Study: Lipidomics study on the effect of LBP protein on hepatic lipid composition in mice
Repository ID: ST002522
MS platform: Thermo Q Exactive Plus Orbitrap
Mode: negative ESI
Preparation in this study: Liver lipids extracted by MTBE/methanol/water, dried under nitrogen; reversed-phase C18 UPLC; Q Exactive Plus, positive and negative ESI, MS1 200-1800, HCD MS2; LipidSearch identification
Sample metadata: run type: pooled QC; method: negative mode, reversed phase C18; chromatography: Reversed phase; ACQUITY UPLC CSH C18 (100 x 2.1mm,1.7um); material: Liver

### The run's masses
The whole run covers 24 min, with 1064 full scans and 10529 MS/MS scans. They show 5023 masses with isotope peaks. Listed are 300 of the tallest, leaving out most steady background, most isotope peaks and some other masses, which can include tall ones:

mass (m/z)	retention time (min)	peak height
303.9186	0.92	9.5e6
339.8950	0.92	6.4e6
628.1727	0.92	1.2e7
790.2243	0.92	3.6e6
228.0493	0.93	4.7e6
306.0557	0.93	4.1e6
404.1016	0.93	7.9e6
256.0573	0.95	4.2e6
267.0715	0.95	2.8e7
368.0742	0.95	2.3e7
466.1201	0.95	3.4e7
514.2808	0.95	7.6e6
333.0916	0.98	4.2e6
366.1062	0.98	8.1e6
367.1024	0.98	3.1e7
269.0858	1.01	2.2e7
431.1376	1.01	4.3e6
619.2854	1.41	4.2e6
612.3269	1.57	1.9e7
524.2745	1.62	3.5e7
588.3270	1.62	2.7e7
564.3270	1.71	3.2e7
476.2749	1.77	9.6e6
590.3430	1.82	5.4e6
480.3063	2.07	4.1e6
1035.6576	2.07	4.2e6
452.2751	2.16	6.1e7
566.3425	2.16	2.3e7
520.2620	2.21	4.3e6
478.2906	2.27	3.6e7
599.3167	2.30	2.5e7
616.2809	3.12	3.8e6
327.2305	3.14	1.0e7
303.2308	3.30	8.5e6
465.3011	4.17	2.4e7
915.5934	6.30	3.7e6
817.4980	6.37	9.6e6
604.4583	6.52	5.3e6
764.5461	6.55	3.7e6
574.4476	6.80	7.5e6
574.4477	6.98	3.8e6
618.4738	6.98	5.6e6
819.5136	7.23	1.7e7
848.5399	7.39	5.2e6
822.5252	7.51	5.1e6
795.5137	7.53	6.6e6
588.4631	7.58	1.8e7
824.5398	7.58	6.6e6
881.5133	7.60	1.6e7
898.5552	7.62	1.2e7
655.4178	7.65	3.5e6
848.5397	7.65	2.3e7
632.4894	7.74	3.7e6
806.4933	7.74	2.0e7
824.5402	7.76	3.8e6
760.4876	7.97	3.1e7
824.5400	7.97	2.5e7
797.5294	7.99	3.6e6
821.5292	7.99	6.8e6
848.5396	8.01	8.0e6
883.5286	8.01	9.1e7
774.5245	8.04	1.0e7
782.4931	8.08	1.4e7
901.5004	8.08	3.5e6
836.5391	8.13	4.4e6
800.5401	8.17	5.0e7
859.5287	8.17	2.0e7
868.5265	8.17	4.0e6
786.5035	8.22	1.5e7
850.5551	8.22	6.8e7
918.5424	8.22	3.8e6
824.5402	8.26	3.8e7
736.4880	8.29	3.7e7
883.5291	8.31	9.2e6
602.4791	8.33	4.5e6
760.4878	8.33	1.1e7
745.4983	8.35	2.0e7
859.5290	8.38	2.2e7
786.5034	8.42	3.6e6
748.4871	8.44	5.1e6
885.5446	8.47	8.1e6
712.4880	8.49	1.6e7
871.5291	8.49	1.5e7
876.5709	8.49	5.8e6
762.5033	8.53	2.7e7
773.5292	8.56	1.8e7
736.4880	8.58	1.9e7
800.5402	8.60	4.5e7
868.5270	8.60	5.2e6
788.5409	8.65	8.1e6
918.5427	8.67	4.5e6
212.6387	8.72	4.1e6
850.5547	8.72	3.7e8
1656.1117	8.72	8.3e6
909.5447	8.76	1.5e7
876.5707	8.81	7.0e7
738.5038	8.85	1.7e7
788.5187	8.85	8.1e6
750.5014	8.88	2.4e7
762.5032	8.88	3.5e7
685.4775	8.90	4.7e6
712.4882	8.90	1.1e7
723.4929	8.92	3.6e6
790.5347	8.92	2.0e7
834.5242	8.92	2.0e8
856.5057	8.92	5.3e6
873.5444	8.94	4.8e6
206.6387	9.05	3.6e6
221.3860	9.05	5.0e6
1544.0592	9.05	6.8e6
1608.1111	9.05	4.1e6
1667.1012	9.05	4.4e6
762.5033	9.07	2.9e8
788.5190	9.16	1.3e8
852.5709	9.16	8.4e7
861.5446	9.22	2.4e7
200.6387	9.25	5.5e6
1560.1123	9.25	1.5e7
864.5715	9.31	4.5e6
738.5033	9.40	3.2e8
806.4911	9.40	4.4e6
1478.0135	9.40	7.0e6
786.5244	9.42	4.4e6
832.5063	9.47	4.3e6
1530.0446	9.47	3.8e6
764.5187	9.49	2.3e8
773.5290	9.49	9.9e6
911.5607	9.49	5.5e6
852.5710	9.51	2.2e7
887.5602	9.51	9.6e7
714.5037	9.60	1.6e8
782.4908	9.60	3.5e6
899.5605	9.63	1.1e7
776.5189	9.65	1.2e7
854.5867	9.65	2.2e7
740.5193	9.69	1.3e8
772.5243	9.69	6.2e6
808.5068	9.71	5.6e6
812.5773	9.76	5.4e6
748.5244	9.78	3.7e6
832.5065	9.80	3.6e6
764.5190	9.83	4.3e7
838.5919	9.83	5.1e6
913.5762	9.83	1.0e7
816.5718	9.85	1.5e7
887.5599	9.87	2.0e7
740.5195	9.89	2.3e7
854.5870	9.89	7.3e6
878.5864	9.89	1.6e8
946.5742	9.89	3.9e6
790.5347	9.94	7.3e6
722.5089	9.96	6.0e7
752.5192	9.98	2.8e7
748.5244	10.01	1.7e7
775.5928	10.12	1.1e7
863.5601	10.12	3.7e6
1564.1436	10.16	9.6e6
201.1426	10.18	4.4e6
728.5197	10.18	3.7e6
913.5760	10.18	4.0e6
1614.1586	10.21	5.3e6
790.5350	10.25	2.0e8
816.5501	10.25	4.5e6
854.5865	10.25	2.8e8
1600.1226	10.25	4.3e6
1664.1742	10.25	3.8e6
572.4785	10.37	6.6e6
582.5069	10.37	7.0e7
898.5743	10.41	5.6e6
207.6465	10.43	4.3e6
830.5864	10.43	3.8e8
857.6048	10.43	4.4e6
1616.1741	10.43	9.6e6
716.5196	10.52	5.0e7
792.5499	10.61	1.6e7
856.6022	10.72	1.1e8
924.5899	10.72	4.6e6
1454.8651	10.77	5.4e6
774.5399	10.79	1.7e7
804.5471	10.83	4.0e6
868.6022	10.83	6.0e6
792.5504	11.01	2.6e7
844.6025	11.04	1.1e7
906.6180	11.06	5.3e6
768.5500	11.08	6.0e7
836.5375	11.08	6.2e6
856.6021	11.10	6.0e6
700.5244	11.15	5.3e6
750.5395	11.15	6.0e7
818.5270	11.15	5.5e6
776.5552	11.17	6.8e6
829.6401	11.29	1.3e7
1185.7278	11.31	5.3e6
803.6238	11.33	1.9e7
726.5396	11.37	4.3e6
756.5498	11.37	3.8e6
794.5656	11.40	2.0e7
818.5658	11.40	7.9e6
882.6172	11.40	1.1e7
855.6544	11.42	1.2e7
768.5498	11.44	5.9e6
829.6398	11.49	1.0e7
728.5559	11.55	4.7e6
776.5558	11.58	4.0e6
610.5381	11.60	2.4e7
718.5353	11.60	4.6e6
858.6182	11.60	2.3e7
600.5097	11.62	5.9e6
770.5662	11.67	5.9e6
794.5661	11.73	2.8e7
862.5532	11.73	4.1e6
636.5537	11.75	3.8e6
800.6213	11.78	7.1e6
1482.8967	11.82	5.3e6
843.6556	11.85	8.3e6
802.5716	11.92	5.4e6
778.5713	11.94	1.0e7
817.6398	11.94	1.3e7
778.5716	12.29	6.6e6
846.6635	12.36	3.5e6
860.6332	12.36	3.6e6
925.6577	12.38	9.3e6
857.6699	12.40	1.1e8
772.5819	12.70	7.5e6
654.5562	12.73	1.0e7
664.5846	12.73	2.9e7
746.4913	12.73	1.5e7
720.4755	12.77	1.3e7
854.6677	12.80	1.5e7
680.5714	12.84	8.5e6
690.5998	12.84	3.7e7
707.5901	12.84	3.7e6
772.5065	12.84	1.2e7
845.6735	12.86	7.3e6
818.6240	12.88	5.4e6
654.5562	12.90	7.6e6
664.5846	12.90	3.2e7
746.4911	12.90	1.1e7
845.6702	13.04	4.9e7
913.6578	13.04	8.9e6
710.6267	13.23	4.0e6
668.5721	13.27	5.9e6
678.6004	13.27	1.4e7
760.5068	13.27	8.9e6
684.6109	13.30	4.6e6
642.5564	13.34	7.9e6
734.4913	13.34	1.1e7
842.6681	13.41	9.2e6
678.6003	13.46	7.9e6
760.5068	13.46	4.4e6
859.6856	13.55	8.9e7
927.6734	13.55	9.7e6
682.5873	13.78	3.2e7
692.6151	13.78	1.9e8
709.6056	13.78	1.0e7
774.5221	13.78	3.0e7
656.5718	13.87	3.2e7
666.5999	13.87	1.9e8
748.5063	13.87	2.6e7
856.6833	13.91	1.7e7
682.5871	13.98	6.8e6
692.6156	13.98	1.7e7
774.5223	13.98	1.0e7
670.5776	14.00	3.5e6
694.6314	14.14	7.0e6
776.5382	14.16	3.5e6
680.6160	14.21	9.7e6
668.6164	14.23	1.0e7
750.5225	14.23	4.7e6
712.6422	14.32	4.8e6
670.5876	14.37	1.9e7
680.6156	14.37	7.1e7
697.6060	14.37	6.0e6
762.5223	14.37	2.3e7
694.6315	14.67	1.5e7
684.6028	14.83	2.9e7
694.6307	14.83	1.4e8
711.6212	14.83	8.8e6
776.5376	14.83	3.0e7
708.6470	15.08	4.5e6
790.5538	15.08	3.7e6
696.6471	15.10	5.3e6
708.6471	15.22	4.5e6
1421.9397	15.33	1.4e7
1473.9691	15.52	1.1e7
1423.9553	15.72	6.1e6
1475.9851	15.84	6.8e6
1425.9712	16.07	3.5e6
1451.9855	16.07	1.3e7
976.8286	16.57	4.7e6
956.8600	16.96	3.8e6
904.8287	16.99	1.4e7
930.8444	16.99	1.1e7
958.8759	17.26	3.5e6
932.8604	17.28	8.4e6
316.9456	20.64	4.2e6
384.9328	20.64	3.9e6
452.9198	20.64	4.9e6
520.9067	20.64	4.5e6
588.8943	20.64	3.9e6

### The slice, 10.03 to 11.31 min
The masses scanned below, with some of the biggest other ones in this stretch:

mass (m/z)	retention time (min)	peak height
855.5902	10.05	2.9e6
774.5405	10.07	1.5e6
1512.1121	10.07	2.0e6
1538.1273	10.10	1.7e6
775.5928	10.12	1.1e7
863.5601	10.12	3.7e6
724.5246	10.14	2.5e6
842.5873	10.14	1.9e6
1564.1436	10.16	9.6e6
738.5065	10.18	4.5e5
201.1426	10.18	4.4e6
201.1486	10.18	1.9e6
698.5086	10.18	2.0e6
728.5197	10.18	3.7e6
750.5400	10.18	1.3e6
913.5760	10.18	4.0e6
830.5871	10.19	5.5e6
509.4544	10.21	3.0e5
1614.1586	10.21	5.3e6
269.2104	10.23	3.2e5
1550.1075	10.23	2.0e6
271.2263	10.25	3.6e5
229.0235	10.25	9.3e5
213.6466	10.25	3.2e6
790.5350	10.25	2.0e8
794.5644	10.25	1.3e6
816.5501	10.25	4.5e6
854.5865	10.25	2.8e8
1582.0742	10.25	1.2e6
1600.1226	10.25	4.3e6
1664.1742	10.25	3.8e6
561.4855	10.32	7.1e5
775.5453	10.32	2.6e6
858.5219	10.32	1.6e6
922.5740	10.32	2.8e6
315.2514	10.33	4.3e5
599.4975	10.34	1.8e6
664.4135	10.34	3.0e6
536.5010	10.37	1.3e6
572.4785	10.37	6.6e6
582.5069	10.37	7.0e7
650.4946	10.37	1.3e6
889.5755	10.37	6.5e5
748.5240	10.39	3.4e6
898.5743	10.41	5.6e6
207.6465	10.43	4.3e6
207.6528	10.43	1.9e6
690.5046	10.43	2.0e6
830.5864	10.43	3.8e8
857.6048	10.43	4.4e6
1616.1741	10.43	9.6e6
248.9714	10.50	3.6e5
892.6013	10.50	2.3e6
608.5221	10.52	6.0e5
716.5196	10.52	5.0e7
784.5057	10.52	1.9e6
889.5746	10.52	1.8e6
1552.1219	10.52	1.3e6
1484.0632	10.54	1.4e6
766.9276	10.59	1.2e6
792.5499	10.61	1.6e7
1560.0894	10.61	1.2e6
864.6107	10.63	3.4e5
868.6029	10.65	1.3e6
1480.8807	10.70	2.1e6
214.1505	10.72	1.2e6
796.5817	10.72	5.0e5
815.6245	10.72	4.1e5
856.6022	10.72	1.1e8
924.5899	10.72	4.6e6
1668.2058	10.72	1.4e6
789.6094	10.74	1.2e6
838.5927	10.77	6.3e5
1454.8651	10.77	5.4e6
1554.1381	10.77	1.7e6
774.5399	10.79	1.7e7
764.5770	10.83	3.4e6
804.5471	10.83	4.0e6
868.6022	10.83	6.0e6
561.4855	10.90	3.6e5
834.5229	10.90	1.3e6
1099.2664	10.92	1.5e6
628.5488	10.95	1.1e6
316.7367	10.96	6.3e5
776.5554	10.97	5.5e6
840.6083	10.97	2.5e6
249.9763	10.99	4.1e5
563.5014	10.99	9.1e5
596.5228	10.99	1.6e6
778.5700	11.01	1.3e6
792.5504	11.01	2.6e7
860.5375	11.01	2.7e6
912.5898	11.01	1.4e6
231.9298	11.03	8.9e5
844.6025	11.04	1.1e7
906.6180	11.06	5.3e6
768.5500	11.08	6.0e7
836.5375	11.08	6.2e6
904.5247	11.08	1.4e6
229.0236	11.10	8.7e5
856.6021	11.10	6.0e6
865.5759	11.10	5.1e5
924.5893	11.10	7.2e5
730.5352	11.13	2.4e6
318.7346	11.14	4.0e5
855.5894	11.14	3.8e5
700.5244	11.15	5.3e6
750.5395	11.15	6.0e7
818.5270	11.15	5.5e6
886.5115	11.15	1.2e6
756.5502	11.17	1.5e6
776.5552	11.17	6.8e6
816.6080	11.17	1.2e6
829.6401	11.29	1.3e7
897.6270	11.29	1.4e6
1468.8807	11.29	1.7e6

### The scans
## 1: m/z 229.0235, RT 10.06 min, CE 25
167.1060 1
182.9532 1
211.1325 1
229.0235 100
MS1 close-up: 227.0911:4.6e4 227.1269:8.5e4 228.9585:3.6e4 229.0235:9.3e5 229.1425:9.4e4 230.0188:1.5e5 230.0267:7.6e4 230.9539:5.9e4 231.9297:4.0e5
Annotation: Reads as inorganic or metal-containing ion. This scan alone may not settle the call. Estimated probability 0.78.

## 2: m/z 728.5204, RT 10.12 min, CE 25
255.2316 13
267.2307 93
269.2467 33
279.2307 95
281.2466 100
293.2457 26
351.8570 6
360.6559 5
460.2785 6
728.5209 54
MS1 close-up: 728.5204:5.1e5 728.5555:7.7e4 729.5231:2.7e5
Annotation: Ion C40H75NO8P-, likely [M-H]- of C40H76NO8P; structure open. Estimated probability 0.96. Likely class: Glycerophospholipids.
Annotated peaks:
  255.2316 C16H31O2-
  267.2307 C17H31O2-
  269.2467 C17H33O2-
  279.2307 C18H31O2-
  281.2466 C18H33O2-
  293.2457 C19H33O2-
  460.2785 C23H43NO6P-
  728.5209 precursor

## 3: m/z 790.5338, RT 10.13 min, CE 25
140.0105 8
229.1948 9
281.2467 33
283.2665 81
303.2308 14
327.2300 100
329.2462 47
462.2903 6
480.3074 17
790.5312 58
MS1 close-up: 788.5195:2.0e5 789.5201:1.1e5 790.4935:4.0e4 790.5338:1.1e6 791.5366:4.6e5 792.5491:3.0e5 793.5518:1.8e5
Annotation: Lipid: PE 18:1_22:5 (C45H78NO8P, [M-H]-).
Annotated peaks:
  140.0105 C2H7NO4P-
  229.1948 C17H25-
  281.2467 C18H33O2-
  303.2308 C20H31O2-
  327.2300 C22H31O2-
  329.2462 C22H33O2-
  480.3074 C30H42NO4-
  790.5312 precursor

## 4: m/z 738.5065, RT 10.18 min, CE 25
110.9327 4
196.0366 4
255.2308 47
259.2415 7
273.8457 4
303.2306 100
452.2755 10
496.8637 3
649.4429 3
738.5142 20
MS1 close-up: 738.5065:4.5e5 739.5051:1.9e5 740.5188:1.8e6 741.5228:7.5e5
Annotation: phosphatidylethanolamine; PE 16:0_20:4; C41H74NO8P; [M-H]-.
Annotated peaks:
  196.0366 C5H11NO5P-
  255.2308 C16H31O2-
  259.2415 C19H31-
  303.2306 C20H31O2-
  452.2755 C21H43NO7P-

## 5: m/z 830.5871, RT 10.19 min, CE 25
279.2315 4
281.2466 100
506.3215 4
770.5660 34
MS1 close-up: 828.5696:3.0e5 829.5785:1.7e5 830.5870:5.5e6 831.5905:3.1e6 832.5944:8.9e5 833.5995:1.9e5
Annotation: Fragments are those of a phosphatidylcholine. Mass fits PC 18:1_18:1, C44H84NO8P, as [M+HCOO]-.
Annotated peaks:
  281.2466 C18H33O2-
  506.3215 C25H49NO7P-
  770.5660 C43H81NO8P-

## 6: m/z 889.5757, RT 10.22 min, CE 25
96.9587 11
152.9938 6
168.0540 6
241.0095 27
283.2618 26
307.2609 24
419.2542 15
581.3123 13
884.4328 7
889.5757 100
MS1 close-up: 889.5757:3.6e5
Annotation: Fragments are those of a phosphatidylinositol. Mass fits PI 18:0_20:2, C47H87O13P, as [M-H]-.
Annotated peaks:
  152.9938 C3H6O5P-
  241.0095 C6H10O8P-
  283.2618 C18H35O2-
  419.2542 C21H40O6P-
  889.5757 precursor

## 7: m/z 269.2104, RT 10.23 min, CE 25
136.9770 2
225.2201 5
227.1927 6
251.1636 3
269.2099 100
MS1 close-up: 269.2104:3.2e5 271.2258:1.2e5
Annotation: Tentative composition C16H29O3-.

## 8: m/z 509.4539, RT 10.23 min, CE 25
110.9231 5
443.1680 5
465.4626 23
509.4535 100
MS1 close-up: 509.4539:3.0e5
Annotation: Ion C32H61O4-, likely [M-H]- of C32H62O4; structure open.

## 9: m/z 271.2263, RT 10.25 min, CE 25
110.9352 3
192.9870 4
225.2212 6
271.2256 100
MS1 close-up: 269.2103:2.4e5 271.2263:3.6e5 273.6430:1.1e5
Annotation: Ion formula C16H31O3-; adduct and structure open.

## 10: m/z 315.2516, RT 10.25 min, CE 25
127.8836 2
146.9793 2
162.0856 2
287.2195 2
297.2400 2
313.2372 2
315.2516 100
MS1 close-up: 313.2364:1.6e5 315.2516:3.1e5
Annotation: Ion formula C18H35O4-; adduct and structure open. This scan alone may not settle the call.

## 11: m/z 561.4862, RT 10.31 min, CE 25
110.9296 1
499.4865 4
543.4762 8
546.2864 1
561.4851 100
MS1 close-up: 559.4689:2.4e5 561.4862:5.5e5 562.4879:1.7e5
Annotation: Ion formula C36H65O4-; adduct and structure open. This scan alone may not settle the call.

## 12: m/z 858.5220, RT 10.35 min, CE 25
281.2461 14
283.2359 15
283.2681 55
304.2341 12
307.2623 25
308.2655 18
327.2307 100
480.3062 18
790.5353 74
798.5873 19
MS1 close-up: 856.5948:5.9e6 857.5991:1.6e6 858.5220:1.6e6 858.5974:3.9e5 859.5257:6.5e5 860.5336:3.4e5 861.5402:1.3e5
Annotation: Probably PE 40:6, C45H78NO8P, as [M-H+HCOONa]-. Another ion of the same compound would help confirm this. Estimated probability 0.87.
Annotated peaks:
  281.2461 C18H33O2-
  307.2623 C20H35O2-
  327.2307 C22H31O2-
  790.5353 C45H77NO8P-

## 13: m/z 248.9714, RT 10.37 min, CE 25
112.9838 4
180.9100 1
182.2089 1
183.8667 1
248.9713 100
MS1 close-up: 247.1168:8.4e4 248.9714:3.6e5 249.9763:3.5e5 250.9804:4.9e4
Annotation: Reads as inorganic or metal-containing ion. Estimated probability 0.65.

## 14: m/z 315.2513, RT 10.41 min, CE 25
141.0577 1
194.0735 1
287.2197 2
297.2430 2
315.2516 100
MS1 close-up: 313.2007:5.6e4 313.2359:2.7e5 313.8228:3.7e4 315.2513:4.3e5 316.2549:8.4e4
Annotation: Ion formula C18H35O4-; adduct and structure open. This scan alone may not settle the call.

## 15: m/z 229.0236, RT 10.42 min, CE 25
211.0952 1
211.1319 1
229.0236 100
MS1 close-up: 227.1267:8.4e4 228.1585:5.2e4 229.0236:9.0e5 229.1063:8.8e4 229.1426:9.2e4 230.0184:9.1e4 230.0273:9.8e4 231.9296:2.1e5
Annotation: Reads as inorganic or metal-containing ion. This scan alone may not settle the call. Estimated probability 0.78.

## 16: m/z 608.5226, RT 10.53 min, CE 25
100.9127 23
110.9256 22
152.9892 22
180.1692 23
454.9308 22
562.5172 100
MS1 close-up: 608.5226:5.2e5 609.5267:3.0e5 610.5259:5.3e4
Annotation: Tentative composition C37H70NO5-. Much of the strong signal is not assigned to this ion.

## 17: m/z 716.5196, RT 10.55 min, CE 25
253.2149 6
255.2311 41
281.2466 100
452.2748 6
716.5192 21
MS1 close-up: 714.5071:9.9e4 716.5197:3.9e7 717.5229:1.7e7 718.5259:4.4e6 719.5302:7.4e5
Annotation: [M-H]- of PE 16:0_18:1, C39H76NO8P (rule-based lipid annotation).
Annotated peaks:
  253.2149 C16H29O2-
  255.2311 C16H31O2-
  281.2466 C18H33O2-
  452.2748 C21H43NO7P-
  716.5192 precursor

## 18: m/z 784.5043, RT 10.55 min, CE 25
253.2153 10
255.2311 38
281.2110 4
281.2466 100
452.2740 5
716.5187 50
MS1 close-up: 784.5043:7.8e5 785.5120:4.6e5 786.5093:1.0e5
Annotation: Elutes with scan 17, and the two masses fit one molecule, C39H76NO8P, as [M-H]- there and [M-H+HCOONa]- here. The ion is then C40H76NNaO10P-.
Annotated peaks:
  253.2153 C16H29O2-
  255.2311 C16H31O2-
  281.2466 C18H33O2-
  452.2740 C21H43NO7P-
  716.5187 C39H75NO8P-

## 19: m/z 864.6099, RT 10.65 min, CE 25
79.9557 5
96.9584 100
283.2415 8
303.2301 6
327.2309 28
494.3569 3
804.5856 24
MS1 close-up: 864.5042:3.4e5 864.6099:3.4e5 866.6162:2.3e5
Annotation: Ion formula C49H87NO9P-; adduct and structure open. This scan alone may not settle the call. Much of the strong signal is not assigned to this ion.

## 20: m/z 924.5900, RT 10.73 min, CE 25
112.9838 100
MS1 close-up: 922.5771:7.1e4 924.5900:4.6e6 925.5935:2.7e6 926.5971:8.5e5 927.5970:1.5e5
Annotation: Ion formula C48H88NNaO12P-; adduct and structure open. Another ion of the same compound would help confirm this. Estimated probability 0.98.
Annotated peaks:
  112.9838 C2H2NaO4-

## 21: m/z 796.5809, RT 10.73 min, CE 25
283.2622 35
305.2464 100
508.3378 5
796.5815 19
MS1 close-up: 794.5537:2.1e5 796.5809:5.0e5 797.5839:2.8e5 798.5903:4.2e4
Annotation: Ion C45H83NO8P-, likely [M-H]- of C45H84NO8P; structure open. Estimated probability 1.00. Likely class: Glycerophospholipids.
Candidates for C45H84NO8P [M-H]-, with the chance of each:
  CCCCCCCCC=CCC=CCC=CCCCC(=O)OC(COC(=O)CCCCCCCCCCCCCCCCC)COP(=O)(O)OCCN(C)C (22%)
  CCCCCCCCC=CCC=CCC=CCCCC(=O)OCC(COP(=O)(O)OCCN(C)C)OC(=O)CCCCCCCCCCCCCCCCC (6%)
  something else (72%)
Annotated peaks:
  283.2622 C18H35O2-
  305.2464 C20H33O2-
  508.3378 C25H51NO7P-
  796.5815 precursor

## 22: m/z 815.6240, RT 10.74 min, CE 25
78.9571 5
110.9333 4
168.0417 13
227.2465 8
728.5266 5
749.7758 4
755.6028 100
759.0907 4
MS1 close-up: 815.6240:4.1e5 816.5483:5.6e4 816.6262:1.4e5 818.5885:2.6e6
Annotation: Lipid: SM 39:2;O2 (C44H87N2O6P, [M+HCOO]-).
Annotated peaks:
  168.0417 C4H11NO4P-
  755.6028 C43H84N2O6P-

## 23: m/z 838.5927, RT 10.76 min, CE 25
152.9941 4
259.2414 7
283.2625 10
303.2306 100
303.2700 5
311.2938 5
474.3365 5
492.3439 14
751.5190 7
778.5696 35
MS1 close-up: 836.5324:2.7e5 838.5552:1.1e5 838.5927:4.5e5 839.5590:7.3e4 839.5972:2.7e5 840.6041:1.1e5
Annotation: Ion C47H85NO9P-, likely [M+HCOO]- of C46H84NO7P; structure open. Estimated probability 0.91. Likely class: Glycerophospholipids.
Annotated peaks:
  152.9941 C3H6O5P-
  259.2414 C19H31-
  283.2625 C18H35O2-
  303.2306 C20H31O2-
  311.2938 C20H39O2-
  778.5696 C45H81NO7P-

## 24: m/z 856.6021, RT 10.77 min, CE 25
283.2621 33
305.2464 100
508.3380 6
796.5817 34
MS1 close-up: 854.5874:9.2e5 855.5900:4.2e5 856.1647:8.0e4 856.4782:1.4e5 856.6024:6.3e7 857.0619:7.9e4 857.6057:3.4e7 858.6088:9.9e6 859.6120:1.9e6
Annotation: The fragments point to phosphatidylcholine: PC 18:0_20:3, C46H86NO8P, [M+HCOO]-.
Annotated peaks:
  283.2621 C18H35O2-
  305.2464 C20H33O2-
  508.3380 C25H51NO7P-
  796.5817 C45H83NO8P-

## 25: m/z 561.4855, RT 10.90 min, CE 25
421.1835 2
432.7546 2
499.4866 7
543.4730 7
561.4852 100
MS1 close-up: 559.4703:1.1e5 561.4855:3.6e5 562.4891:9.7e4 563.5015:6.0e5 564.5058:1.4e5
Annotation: Ion formula C36H65O4-; adduct and structure open.

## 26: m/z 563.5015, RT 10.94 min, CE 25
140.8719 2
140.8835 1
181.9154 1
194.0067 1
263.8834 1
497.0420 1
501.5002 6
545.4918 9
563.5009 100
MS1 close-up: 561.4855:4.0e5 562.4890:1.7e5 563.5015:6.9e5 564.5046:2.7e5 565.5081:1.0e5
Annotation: Ion formula C36H67O4-; adduct and structure open. This scan alone may not settle the call.

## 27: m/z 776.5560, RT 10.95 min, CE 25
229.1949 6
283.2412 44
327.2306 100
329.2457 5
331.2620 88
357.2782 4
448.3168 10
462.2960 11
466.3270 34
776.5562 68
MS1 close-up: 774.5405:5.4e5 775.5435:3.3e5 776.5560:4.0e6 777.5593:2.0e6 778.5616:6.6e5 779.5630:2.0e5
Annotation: C45H80NO7P, [M-H]-: PE O-40:6 or an isomer (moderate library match). Compound class: ether phosphatidylethanolamine.
Annotated peaks:
  229.1949 C17H25-
  283.2412 C21H31-
  327.2306 C22H31O2-
  329.2457 C22H33O2-
  331.2620 C22H35O2-
  357.2782 C24H37O2-
  448.3168 C23H47NO5P-
  466.3270 C23H49NO6P-
  776.5562 precursor

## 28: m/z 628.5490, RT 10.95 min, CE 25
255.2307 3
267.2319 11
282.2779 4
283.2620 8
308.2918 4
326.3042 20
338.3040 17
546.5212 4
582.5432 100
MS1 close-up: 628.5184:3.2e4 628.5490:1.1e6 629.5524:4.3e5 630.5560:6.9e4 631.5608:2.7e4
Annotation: Ion formula C37H74NO6-; adduct and structure open. Estimated probability 1.00. Likely class: Sphingolipids.
Annotated peaks:
  283.2620 C18H35O2-
  326.3042 C20H40NO2-
  338.3040 C21H40NO2-
  582.5432 C36H72NO4-

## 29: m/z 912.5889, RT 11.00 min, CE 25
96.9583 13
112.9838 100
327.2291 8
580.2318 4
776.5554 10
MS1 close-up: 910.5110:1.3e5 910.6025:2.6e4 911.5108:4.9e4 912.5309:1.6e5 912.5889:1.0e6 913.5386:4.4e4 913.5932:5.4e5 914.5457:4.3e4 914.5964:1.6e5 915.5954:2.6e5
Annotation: Ion formula C47H88NNaO12P-; adduct and structure open. Another ion of the same compound would help confirm this. Estimated probability 0.97.
Annotated peaks:
  112.9838 C2H2NaO4-
  327.2291 C15H36O5P-
  776.5554 C45H79NO7P-

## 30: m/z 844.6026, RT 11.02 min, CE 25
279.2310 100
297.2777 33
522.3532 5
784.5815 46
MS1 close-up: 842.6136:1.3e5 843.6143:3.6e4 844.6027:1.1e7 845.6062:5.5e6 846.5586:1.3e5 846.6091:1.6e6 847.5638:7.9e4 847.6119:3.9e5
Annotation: Level 3: PC 18:2_19:0 | C45H86NO8P | [M+HCOO]-.
Annotated peaks:
  279.2310 C18H31O2-
  297.2777 C19H37O2-
  522.3532 C26H53NO7P-
  784.5815 C44H83NO8P-

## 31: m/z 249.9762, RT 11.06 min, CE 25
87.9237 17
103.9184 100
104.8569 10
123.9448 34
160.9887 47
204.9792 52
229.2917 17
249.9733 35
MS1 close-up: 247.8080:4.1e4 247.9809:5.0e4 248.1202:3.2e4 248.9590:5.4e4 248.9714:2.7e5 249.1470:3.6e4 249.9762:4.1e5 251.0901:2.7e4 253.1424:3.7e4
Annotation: Reads as inorganic or metal-containing ion. Estimated probability 0.80.

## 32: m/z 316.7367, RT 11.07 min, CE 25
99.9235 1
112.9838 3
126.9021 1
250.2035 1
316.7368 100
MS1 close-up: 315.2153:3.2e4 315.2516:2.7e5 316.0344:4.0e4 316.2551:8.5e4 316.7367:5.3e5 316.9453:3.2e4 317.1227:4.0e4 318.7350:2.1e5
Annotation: Reads as inorganic or metal-containing ion. Estimated probability 0.65.

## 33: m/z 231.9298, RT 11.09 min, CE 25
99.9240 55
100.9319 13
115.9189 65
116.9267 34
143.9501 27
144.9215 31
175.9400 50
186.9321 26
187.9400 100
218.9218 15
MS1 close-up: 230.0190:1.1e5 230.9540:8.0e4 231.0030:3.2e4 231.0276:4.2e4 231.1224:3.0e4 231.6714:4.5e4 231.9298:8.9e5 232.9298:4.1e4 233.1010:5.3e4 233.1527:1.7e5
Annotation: Reads as inorganic or metal-containing ion. Estimated probability 0.80.

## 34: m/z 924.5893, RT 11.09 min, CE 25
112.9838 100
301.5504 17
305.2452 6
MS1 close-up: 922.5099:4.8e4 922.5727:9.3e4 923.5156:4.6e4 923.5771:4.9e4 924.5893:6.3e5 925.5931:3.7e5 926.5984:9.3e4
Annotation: Tentative composition C48H88NNaO12P-. Another ion of the same compound would help confirm this. Estimated probability 0.65.
Annotated peaks:
  112.9838 C2H2NaO4-

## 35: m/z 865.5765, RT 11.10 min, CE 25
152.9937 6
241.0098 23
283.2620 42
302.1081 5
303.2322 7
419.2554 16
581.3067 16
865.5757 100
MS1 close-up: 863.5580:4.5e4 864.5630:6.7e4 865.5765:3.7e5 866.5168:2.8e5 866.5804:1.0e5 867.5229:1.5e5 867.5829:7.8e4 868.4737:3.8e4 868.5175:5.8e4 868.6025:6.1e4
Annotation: Lipid: PI 18:0_18:0 (C45H87O13P, [M-H]-).
Annotated peaks:
  152.9937 C3H6O5P-
  241.0098 C6H10O8P-
  283.2620 C18H35O2-
  302.1081 C24H14-•
  419.2554 C28H35O3-
  581.3067 C27H50O11P-
  865.5757 precursor

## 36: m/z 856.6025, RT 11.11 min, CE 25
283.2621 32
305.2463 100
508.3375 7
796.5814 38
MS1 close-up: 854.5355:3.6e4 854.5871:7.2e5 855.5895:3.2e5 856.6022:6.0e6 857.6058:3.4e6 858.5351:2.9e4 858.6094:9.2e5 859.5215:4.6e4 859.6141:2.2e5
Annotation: phosphatidylcholine; PC 18:0_20:3; C46H86NO8P; [M+HCOO]-.
Annotated peaks:
  283.2621 C18H35O2-
  305.2463 C20H33O2-
  508.3375 C25H51NO7P-
  796.5814 C45H83NO8P-

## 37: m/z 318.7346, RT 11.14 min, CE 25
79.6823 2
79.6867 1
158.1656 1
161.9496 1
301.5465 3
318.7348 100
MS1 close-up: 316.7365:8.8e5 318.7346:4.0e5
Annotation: Reads as inorganic or metal-containing ion. This scan alone may not settle the call. Estimated probability 0.78.

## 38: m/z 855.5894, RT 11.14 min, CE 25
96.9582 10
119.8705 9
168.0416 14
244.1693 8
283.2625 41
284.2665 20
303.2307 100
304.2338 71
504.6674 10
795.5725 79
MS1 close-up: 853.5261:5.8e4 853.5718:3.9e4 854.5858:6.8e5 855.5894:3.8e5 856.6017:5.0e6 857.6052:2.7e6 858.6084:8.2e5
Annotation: [M+HCOO]- of PC 38:4, C46H84NO8P. The selected precursor is its M+1 isotope peak. Estimated probability 0.91.

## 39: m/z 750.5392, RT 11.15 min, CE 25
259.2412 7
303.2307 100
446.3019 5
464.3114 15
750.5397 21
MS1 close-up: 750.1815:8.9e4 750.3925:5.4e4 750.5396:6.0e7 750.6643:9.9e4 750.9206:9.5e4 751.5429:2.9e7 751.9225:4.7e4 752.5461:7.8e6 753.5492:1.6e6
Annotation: Ion formula C43H77NO7P-; adduct and structure open. Estimated probability 1.00. Likely class: Glycerophospholipids.
Annotated peaks:
  259.2412 C19H31-
  303.2307 C20H31O2-
  446.3019 C23H45NO5P-
  464.3114 C23H47NO6P-
  750.5397 precursor

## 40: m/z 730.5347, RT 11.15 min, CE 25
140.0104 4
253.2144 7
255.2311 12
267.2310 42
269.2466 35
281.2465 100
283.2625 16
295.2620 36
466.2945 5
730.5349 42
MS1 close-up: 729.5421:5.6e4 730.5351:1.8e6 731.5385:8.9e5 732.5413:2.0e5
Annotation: Lipid: PE 35:1 (C40H78NO8P, [M-H]-).
Annotated peaks:
  253.2144 C16H29O2-
  255.2311 C16H31O2-
  267.2310 C17H31O2-
  269.2466 C17H33O2-
  281.2465 C18H33O2-
  283.2625 C18H35O2-
  295.2620 C19H35O2-
  730.5349 precursor

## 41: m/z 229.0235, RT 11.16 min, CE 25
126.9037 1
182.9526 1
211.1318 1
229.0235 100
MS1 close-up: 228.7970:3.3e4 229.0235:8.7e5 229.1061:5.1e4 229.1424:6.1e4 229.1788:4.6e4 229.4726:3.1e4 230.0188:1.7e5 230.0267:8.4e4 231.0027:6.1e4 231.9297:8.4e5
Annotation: Reads as inorganic or metal-containing ion. This scan alone may not settle the call. Estimated probability 0.78.

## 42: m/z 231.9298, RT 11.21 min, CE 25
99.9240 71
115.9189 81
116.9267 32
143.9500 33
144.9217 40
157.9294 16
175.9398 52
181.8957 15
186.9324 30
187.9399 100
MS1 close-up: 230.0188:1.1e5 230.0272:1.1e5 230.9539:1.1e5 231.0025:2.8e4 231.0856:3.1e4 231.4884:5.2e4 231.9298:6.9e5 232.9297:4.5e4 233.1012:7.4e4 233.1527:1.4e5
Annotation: Reads as inorganic or metal-containing ion. Estimated probability 0.80.

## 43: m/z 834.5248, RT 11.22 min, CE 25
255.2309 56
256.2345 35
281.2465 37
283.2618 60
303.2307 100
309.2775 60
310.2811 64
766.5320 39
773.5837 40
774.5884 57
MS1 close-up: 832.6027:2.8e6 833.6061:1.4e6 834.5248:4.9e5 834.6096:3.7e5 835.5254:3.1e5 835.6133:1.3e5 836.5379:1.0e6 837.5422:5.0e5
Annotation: Level 3: PS 40:6 | C46H78NO10P | [M-H]-.
Annotated peaks:
  255.2309 C16H31O2-
  281.2465 C18H33O2-
  283.2618 C18H35O2-
  303.2307 C20H31O2-
  309.2775 C20H37O2-

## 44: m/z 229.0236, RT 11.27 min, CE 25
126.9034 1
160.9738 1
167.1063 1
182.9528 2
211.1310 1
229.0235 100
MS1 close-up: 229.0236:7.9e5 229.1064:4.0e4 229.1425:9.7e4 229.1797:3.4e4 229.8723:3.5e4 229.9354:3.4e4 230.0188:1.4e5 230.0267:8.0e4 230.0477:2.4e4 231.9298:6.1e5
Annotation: Reads as inorganic or metal-containing ion. Estimated probability 0.80.

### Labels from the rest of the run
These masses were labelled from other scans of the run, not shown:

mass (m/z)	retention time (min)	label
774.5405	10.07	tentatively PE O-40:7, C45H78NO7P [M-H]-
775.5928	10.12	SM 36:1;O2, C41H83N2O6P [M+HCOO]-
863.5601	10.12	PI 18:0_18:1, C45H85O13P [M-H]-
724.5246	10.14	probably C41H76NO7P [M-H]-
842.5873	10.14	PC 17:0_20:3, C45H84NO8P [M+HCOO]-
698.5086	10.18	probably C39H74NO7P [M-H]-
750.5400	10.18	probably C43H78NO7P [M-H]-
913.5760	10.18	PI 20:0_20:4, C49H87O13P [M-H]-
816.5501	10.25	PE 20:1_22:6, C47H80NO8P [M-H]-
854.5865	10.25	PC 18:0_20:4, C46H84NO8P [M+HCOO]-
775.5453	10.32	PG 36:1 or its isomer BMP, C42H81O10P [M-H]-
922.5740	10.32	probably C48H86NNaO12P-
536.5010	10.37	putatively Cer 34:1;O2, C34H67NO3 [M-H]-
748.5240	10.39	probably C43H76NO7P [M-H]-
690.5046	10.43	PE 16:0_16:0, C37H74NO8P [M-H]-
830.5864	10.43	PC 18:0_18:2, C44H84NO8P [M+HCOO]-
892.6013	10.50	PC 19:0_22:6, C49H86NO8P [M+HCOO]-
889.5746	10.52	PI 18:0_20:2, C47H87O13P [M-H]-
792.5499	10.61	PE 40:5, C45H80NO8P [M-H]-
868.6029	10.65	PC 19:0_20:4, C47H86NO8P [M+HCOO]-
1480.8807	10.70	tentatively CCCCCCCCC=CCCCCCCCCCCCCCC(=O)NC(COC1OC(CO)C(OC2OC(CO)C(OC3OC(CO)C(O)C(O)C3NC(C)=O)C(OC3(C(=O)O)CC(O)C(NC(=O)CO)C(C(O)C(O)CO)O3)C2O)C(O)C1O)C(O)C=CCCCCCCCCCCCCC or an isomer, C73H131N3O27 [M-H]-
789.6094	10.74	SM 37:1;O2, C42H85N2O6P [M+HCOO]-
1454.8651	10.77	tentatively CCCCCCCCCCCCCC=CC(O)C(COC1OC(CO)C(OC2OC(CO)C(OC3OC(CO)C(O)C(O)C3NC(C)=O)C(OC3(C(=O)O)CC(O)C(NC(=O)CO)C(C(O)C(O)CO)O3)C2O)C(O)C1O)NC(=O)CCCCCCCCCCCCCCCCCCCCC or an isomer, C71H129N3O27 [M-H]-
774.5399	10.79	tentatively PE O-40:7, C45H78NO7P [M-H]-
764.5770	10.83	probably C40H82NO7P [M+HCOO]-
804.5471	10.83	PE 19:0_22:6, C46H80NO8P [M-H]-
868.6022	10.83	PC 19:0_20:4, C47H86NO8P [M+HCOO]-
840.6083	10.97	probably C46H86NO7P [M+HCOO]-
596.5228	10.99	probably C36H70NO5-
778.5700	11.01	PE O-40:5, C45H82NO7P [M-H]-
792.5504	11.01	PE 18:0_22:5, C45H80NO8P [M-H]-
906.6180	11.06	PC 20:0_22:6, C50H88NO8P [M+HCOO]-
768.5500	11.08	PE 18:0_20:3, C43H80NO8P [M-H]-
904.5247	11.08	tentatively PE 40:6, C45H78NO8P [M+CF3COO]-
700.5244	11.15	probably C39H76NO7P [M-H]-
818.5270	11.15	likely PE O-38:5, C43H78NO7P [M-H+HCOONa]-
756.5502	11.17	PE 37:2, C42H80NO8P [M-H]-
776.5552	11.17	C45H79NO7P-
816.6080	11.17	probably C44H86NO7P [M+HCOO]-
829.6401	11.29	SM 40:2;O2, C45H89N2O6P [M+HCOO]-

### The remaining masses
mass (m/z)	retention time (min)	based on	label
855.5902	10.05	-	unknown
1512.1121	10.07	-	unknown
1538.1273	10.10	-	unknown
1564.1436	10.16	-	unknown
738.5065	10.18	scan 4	PE 16:0_20:4, C41H74NO8P [M-H]-
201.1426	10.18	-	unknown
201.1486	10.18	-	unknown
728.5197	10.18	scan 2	probably C40H76NO8P [M-H]-
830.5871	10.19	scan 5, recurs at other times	PC 18:1_18:1, C44H84NO8P [M+HCOO]- (perhaps background, or a peak's tail)
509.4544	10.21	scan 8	probably C32H62O4 [M-H]-
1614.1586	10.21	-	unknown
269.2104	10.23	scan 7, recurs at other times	tentatively C16H29O3- (perhaps background, or a peak's tail)
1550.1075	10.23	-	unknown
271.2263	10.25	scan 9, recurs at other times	probably C16H31O3- (perhaps background, or a peak's tail)
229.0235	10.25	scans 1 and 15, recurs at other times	probably an inorganic or metal-containing ion (perhaps background, or a peak's tail)
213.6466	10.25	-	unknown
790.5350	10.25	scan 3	PE 18:1_22:5, C45H78NO8P [M-H]-
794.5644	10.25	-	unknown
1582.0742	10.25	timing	probably [2M-H]- of the molecule that gives 790.5350 (PE 18:1_22:5)
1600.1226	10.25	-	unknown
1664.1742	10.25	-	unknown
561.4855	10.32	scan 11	probably C36H65O4-
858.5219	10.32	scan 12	likely PE 40:6, C45H78NO8P [M-H+HCOONa]-
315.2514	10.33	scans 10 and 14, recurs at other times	probably C18H35O4- (perhaps background, or a peak's tail)
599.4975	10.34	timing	probably [M+NO3]- of the molecule that gives 536.5010 (putatively Cer 34:1;O2)
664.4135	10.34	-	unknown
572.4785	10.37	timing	probably [M+Cl]- of the molecule that gives 536.5010 (putatively Cer 34:1;O2)
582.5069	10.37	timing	probably [M+HCOO]- of the molecule that gives 536.5010 (putatively Cer 34:1;O2)
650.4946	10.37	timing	probably [M+CF3COO]- of the molecule that gives 536.5010 (putatively Cer 34:1;O2)
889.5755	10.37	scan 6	PI 18:0_20:2, C47H87O13P [M-H]-
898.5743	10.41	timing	probably [M+HCOO+HCOONa]- of the molecule that gives 830.5864 (PC 18:0_18:2)
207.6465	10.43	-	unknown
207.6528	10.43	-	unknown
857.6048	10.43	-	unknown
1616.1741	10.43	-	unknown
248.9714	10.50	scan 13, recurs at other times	probably an inorganic or metal-containing ion (perhaps background, or a peak's tail)
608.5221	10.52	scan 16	tentatively C37H70NO5- (the spectrum may be mixed)
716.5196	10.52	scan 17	PE 16:0_18:1, C39H76NO8P [M-H]-
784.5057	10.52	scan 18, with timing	probably [M-H+HCOONa]- of the molecule that gives 716.5196 (PE 16:0_18:1)
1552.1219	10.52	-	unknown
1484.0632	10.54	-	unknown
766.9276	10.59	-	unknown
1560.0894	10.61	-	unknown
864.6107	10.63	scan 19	probably C49H87NO9P- (the spectrum may be mixed)
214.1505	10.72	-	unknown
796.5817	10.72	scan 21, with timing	C45H83NO8P-, probably an in-source fragment of the molecule that gives 856.6022 (PC 18:0_20:3)
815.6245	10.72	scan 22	SM 39:2;O2, C44H87N2O6P [M+HCOO]-
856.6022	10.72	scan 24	PC 18:0_20:3, C46H86NO8P [M+HCOO]-
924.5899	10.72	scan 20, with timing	probably [M+HCOO+HCOONa]- of the molecule that gives 856.6022 (PC 18:0_20:3)
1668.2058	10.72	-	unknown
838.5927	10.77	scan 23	probably C46H84NO7P [M+HCOO]-
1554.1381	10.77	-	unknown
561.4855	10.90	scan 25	probably C36H65O4-
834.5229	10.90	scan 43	PS 40:6, C46H78NO10P [M-H]-
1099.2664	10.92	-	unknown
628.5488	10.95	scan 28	C37H74NO6-
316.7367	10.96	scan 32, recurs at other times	probably an inorganic or metal-containing ion (perhaps background, or a peak's tail)
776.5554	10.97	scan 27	tentatively PE O-40:6 or an isomer, C45H80NO7P [M-H]-
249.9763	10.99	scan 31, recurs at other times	probably an inorganic or metal-containing ion (perhaps background, or a peak's tail)
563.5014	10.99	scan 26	probably C36H67O4-
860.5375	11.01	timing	probably [M-H+HCOONa]- of the molecule that gives 792.5504 (PE 18:0_22:5)
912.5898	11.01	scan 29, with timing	probably [M+HCOO+HCOONa]- of the molecule that gives 844.6025 (PC 18:2_19:0)
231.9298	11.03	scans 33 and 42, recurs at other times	probably an inorganic or metal-containing ion (perhaps background, or a peak's tail)
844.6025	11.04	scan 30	PC 18:2_19:0, C45H86NO8P [M+HCOO]-
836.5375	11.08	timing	probably [M-H+HCOONa]- of the molecule that gives 768.5500 (PE 18:0_20:3)
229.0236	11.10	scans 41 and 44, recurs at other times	probably an inorganic or metal-containing ion (perhaps background, or a peak's tail)
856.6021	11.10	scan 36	PC 18:0_20:3, C46H86NO8P [M+HCOO]-
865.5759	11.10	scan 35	PI 18:0_18:0, C45H87O13P [M-H]-
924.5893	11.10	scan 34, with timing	probably [M+HCOO+HCOONa]- of the molecule that gives 856.6021 (PC 18:0_20:3)
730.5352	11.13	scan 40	PE 35:1, C40H78NO8P [M-H]-
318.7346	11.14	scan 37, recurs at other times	probably an inorganic or metal-containing ion (perhaps background, or a peak's tail)
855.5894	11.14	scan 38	perhaps an isotope peak of C47H85NO10P-
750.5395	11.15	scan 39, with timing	probably [M-H]- of the molecule that gives 818.5270 (likely PE O-38:5)
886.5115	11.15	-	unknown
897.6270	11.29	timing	probably [M+HCOO+HCOONa]- of the molecule that gives 829.6401 (SM 40:2;O2)
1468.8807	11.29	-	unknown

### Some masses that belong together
- At 10.25 min, 2 masses probably come from one molecule, PE 18:1_22:5 (C45H78NO8P): 790.5350 [M-H]- and 1582.0742 [2M-H]-.
- At 10.37 min, 5 masses probably come from one molecule, putatively Cer 34:1;O2 (C34H67NO3): 536.5010 [M-H]-, 582.5069 [M+HCOO]-, 572.4785 [M+Cl]-, 599.4975 [M+NO3]- and 650.4946 [M+CF3COO]-.
- At 10.43 min, 2 masses probably come from one molecule, PC 18:0_18:2 (C44H84NO8P): 830.5864 [M+HCOO]- and 898.5743 [M+HCOO+HCOONa]-.
- At 10.52 min, 2 masses probably come from one molecule, PE 16:0_18:1 (C39H76NO8P): 716.5196 [M-H]- and 784.5057 [M-H+HCOONa]-.
- At 10.72 min, 3 masses probably come from one molecule, PC 18:0_20:3 (C46H86NO8P): 856.6022 [M+HCOO]-, 924.5899 [M+HCOO+HCOONa]- and 796.5817 fragment.
- At 11.01 min, 2 masses probably come from one molecule, PE 18:0_22:5 (C45H80NO8P): 792.5504 [M-H]- and 860.5375 [M-H+HCOONa]-.
- At 11.04 min, 2 masses probably come from one molecule, PC 18:2_19:0 (C45H86NO8P): 844.6025 [M+HCOO]- and 912.5898 [M+HCOO+HCOONa]-.
- At 11.08 min, 2 masses probably come from one molecule, PE 18:0_20:3 (C43H80NO8P): 768.5500 [M-H]- and 836.5375 [M-H+HCOONa]-.
- At 11.10 min, 2 masses probably come from one molecule, PC 18:0_20:3 (C46H86NO8P): 856.6021 [M+HCOO]- and 924.5893 [M+HCOO+HCOONa]-.
- At 11.15 min, 2 masses probably come from one molecule, likely PE O-38:5 (C43H78NO7P): 818.5270 [M-H+HCOONa]- and 750.5395 [M-H]-.
- At 11.29 min, 2 masses probably come from one molecule, SM 40:2;O2 (C45H89N2O6P): 829.6401 [M+HCOO]- and 897.6270 [M+HCOO+HCOONa]-.